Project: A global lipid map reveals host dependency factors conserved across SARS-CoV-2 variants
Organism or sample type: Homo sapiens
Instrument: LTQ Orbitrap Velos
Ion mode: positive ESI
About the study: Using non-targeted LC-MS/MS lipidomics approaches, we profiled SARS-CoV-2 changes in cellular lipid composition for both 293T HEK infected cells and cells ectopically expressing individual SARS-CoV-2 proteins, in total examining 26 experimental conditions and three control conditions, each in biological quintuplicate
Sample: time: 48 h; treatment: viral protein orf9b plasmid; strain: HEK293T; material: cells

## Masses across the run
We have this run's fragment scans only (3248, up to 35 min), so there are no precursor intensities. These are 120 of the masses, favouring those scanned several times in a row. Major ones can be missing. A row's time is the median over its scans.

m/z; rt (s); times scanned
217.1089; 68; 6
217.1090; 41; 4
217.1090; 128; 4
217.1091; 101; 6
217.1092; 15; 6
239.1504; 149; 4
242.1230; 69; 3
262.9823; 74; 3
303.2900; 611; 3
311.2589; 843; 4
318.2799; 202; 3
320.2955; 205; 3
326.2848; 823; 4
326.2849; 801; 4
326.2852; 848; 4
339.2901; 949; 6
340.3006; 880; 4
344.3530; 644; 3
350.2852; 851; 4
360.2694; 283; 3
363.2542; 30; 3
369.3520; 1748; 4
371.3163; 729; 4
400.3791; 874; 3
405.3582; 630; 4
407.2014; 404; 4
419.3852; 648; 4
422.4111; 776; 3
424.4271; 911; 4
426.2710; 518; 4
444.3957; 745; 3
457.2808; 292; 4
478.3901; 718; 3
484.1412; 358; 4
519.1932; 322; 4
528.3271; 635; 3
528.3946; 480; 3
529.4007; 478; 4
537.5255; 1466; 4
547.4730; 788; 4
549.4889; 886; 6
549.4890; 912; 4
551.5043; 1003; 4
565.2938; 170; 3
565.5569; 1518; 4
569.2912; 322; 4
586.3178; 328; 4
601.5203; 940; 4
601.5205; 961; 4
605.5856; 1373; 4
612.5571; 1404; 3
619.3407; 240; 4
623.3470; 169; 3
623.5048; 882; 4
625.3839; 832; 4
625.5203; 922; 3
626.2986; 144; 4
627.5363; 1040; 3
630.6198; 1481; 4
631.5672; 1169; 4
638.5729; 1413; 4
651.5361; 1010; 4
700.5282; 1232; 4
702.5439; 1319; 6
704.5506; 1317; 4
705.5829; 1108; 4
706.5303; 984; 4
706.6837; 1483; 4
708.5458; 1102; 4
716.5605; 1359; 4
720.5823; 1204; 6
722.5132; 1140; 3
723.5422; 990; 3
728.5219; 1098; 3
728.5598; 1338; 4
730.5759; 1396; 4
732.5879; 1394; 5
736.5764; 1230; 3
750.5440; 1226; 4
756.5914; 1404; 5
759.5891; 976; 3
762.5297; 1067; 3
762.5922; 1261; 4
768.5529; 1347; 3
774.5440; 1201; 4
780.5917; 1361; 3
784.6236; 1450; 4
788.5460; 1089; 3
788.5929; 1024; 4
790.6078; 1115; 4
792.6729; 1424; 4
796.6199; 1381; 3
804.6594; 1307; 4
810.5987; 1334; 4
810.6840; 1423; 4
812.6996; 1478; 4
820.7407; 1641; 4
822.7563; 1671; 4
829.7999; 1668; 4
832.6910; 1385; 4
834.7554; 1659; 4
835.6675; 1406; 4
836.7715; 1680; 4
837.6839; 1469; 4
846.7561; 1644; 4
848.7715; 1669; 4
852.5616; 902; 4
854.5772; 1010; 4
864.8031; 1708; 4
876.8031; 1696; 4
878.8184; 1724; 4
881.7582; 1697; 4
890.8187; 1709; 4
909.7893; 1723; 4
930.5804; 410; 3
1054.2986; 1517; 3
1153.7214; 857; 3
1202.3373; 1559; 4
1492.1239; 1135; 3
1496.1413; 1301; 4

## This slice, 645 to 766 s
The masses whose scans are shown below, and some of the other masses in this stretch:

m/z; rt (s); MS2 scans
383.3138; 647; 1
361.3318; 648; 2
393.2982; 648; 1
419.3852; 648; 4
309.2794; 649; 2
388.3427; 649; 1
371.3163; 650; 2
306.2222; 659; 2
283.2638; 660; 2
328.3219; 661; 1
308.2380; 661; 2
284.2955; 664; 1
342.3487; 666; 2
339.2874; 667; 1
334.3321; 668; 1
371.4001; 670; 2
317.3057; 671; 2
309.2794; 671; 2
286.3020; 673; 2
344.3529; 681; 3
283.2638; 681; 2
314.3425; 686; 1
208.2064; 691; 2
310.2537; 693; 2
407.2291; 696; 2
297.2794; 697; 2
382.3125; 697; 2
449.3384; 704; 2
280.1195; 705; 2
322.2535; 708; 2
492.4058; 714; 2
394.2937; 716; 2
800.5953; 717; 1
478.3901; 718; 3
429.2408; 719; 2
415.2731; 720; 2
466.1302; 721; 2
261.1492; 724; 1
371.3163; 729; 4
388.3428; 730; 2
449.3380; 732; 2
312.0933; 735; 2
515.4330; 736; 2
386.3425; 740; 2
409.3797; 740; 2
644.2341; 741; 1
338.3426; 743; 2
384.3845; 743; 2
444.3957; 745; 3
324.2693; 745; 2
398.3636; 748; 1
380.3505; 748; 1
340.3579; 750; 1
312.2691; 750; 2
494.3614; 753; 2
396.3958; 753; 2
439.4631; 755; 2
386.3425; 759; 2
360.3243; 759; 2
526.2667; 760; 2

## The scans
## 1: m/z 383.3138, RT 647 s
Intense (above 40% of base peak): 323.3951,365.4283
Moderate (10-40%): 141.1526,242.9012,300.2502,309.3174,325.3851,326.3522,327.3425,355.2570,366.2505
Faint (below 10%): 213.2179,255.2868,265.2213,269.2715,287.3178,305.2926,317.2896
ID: Ion formula C21H44NaO4+; adduct and structure open. This ion alone may not settle the call. Much of the strong signal is not assigned to this ion.

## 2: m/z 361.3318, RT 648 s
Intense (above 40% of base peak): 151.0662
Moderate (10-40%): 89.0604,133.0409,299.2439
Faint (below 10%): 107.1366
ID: Ion formula C21H45O4+; adduct and structure open. A better scan would help confirm this. Much of the strong signal is not assigned to this ion.

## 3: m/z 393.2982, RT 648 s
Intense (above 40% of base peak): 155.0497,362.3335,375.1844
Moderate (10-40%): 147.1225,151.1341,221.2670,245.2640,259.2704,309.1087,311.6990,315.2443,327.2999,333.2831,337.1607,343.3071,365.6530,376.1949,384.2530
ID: Tentative composition C22H42NaO4+. This ion alone may not settle the call. Much of the strong signal is not assigned to this ion.

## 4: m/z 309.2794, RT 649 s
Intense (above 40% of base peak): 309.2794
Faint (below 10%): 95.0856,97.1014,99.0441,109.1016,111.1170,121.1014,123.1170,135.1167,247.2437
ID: Ion formula C20H37O2+; adduct and structure open.
Peak assignments: 95.0856: C7H11+; 97.1014: C7H13+; 99.0441: C5H7O2+; 109.1016: C8H13+; 111.1170: C8H15+; 121.1014: C9H13+; 123.1170: C9H15+; 135.1167: C10H15+; 309.2794: precursor

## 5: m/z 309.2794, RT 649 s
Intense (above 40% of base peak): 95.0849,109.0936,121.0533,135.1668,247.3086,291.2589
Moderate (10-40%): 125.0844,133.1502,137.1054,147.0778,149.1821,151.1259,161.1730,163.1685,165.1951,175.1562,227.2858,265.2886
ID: Tentative composition C20H37O2+. Much of the strong signal is not assigned to this ion.

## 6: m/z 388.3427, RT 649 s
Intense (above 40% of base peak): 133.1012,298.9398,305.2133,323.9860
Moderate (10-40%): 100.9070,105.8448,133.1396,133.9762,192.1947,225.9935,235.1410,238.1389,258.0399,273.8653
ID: Ion formula C22H46NO4+; adduct and structure open.

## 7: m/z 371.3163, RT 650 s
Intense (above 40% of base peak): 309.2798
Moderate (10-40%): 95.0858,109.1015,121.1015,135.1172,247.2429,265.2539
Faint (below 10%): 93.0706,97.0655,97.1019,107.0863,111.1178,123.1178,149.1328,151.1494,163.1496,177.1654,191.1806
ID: C22H43O4+; most likely C22H42O4 as [M+H]+. No structure assigned. Likely class: Fatty Acyls.
Peak assignments: 93.0706: C7H9+; 95.0858: C7H11+; 97.1019: C7H13+; 107.0863: C8H11+; 109.1015: C8H13+; 111.1178: C8H15+; 121.1015: C9H13+; 123.1178: C9H15+; 135.1172: C10H15+; 149.1328: C11H17+; 151.1494: C11H19+; 191.1806: C14H23+; 265.2539: C18H33O+; 309.2798: C20H37O2+ loss of C2H6O2
Ranked candidates for C22H42O4 [M+H]+: 2-(2-hydroxyethoxy)ethyl (Z)-octadec-9-enoate, CCCCCCCCC=CCCCCCCCC(=O)OCCOCCO 48%; none of these 52%

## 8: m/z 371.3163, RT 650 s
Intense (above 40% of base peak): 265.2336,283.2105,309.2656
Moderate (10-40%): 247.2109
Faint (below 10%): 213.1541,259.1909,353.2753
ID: Tentative composition C22H43O4+. A better scan would help confirm this. Much of the strong signal is not assigned to this ion.

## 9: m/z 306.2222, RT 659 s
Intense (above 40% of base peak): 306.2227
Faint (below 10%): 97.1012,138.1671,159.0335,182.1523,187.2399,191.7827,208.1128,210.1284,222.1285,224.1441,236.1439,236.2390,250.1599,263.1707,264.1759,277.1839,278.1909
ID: Ion formula C22H28N+; adduct and structure open.
Peak assignments: 97.1012: C7H13+; 208.1128: C15H14N+ loss of C7H14; 210.1284: C15H16N+ loss of C7H12; 222.1285: C16H16N+ loss of C6H12; 224.1441: C16H18N+ loss of C6H10; 236.1439: C17H18N+ loss of C5H10; 250.1599: C18H20N+ loss of C4H8; 264.1759: C19H22N+ loss of C3H6; 277.1839: C20H23N+•; 278.1909: C20H24N+ loss of C2H4; 306.2227: precursor

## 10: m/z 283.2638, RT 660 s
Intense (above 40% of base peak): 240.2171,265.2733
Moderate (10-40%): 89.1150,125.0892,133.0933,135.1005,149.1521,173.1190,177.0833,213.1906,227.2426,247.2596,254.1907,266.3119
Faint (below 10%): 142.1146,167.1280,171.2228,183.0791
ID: Tentative composition C18H35O2+. Much of the strong signal is not assigned to this ion.

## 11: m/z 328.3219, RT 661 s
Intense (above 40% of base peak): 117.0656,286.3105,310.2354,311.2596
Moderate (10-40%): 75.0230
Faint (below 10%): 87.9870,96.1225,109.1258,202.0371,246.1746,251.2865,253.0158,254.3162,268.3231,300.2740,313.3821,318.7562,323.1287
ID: Tentative composition C20H42NO2+. Much of the strong signal is not assigned to this ion.

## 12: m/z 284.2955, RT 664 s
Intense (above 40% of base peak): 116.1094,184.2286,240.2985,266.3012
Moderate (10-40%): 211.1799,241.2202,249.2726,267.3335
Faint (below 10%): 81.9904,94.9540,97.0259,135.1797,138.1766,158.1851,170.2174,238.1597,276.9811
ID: Tentative composition C18H38NO+. Much of the strong signal is not assigned to this ion.

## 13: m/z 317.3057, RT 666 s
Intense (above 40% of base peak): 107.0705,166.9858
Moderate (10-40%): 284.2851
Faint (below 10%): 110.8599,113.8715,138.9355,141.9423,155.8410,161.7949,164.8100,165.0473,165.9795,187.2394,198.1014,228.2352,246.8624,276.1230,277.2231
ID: Tentative composition C19H41O3+. A better scan would help confirm this.
Peak assignments: 107.0705: C4H11O3+

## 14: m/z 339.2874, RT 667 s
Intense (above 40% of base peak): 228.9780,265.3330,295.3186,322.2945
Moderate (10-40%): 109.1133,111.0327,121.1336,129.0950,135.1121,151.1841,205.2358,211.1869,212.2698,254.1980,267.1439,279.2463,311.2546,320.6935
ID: Tentative composition C19H40NaO3+. This ion alone may not settle the call. Much of the strong signal is not assigned to this ion.

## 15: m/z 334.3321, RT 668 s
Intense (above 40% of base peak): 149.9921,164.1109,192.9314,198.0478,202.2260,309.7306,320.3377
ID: Tentative composition C19H44NO3+. This ion alone may not settle the call.

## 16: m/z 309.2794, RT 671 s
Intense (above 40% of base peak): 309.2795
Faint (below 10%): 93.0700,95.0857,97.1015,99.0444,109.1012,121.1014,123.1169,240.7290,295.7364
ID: Ion formula C20H37O2+; adduct and structure open.
Peak assignments: 93.0700: C7H9+; 95.0857: C7H11+; 97.1015: C7H13+; 99.0444: C5H7O2+; 109.1012: C8H13+; 121.1014: C9H13+; 123.1169: C9H15+; 309.2795: precursor

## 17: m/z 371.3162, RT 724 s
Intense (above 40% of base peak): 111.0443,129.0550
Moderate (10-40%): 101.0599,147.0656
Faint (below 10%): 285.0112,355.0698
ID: [M+H]+ of Di(2-ethylhexyl) adipate (C22H42O4); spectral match. CCCCC(CC)COC(=O)CCCCC(=O)OCC(CC)CCCC. Compound class: Lipids and lipid-like molecules / Fatty Acyls.
Peak assignments: 101.0599: C5H9O2+; 111.0443: C6H7O2+; 129.0550: C6H9O3+; 147.0656: C6H11O4+

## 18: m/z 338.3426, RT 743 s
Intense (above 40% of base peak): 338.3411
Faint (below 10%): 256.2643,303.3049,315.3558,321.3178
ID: Ion formula C22H44NO+; adduct and structure open.
Peak assignments: 256.2643: C16H34NO+ loss of C6H10; 303.3049: C22H39+ loss of H2O + NH3; 338.3411: precursor
Ranked candidates for C22H43NO [M+H]+: N-cyclohexylhexadecanamide, CCCCCCCCCCCCCCCC(=O)NC1CCCCC1 21%; none of these 79%

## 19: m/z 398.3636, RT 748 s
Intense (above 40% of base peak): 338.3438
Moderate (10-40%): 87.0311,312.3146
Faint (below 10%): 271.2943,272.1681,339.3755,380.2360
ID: Tentative composition C24H48NO3+. A better scan would help confirm this.
Peak assignments: 338.3438: C22H44NO+ loss of C2H4O2

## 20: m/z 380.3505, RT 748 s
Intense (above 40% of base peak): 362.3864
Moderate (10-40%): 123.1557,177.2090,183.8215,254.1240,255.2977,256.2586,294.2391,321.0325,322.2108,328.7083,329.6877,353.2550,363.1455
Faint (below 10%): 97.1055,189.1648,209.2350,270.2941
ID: Tentative composition C22H47NNaO2+. This ion alone may not settle the call. Much of the strong signal is not assigned to this ion.

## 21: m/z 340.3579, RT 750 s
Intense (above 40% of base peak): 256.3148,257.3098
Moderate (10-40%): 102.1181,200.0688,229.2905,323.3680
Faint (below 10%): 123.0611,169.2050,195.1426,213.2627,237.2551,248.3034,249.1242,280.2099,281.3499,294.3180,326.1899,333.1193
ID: Tentative composition C22H46NO+. A better scan would help confirm this.

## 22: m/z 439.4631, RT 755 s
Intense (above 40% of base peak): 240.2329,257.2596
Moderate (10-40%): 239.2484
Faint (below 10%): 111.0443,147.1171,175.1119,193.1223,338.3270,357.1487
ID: C28H59N2O+; most likely C28H58N2O as [M+H]+. No structure assigned.
Peak assignments: 147.1171: C11H15+; 239.2484: C15H31N2+; 240.2329: C15H30NO+; 257.2596: C15H33N2O+

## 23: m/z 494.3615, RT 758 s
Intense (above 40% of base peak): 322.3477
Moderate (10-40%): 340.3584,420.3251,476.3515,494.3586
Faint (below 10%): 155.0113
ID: [M+H]+ of LPE O-20:1, C25H52NO6P.
Peak assignments: 155.0113: C3H8O5P+; 322.3477: C22H44N+; 340.3584: C22H46NO+; 420.3251: C22H47NO4P+ loss of C3H6O2; 476.3515: C25H51NO5P+ loss of H2O; 494.3586: precursor

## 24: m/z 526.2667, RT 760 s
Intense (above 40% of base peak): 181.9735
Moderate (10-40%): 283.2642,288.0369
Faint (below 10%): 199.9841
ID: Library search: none. Tentative formulas, best first: C27H44NO5S2+, score 0.22.

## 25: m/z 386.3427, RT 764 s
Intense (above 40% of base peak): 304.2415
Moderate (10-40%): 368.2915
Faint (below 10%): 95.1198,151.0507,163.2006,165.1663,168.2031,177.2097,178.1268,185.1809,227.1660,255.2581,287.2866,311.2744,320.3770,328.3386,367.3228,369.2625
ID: Tentative composition C26H44NO+. A better scan would help confirm this. Much of the strong signal is not assigned to this ion.

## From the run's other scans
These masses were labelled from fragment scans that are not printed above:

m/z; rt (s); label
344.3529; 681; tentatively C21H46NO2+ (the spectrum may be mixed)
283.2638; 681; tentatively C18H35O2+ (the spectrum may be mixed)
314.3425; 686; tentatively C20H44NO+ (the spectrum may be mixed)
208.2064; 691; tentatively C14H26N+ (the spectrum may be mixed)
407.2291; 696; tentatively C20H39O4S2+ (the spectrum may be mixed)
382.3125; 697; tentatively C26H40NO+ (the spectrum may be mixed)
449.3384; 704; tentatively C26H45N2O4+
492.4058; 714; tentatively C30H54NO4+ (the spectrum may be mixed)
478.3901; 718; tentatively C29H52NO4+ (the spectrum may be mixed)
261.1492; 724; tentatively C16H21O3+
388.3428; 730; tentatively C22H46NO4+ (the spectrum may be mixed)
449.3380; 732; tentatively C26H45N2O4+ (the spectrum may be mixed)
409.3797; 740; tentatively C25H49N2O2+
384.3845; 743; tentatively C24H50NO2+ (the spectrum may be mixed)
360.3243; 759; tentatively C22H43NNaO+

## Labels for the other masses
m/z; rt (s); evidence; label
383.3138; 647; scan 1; probably C21H44NaO4+ (the spectrum may be mixed)
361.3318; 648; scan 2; probably C21H45O4+ (the spectrum may be mixed)
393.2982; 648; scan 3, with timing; probably [M+Na]+ of the molecule that gives 371.3163 (C22H42O4)
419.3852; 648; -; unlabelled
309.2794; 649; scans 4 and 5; C20H37O2+
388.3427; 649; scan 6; probably C22H46NO4+
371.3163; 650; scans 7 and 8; probably C22H42O4 [M+H]+
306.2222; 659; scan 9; C22H28N+
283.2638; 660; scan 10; tentatively C18H35O2+ (the spectrum may be mixed)
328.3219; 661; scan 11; tentatively C20H42NO2+ (the spectrum may be mixed)
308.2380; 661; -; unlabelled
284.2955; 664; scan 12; tentatively C18H38NO+ (the spectrum may be mixed)
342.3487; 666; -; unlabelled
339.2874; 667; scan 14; tentatively C19H40NaO3+ (the spectrum may be mixed)
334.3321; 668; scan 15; tentatively C19H44NO3+
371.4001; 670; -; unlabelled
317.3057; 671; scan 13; tentatively C19H41O3+
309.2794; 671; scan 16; C20H37O2+
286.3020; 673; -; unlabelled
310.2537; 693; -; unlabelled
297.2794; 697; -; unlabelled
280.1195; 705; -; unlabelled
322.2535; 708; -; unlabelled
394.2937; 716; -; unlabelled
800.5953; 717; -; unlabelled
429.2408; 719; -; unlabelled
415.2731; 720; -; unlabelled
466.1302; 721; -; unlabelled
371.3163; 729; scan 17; putatively Di(2-ethylhexyl) adipate, C22H42O4 [M+H]+, usually a lab contaminant
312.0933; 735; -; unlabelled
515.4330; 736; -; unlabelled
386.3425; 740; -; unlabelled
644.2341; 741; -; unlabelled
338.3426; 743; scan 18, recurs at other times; C22H44NO+ (perhaps background, or a peak's tail)
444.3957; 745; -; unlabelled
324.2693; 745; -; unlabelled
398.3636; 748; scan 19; tentatively C24H48NO3+
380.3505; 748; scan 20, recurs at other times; tentatively C22H47NNaO2+ (the spectrum may be mixed) (perhaps background, or a peak's tail)
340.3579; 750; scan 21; tentatively C22H46NO+
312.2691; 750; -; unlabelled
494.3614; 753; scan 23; LPE O-20:1, C25H52NO6P [M+H]+
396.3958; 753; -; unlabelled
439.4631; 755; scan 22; probably C28H58N2O [M+H]+
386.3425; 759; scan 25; tentatively C26H44NO+ (the spectrum may be mixed)
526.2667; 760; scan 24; unlabelled

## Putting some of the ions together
- At 650 s, 2 masses probably come from one molecule, C22H42O4: 371.3163 [M+H]+ and 393.2982 [M+Na]+.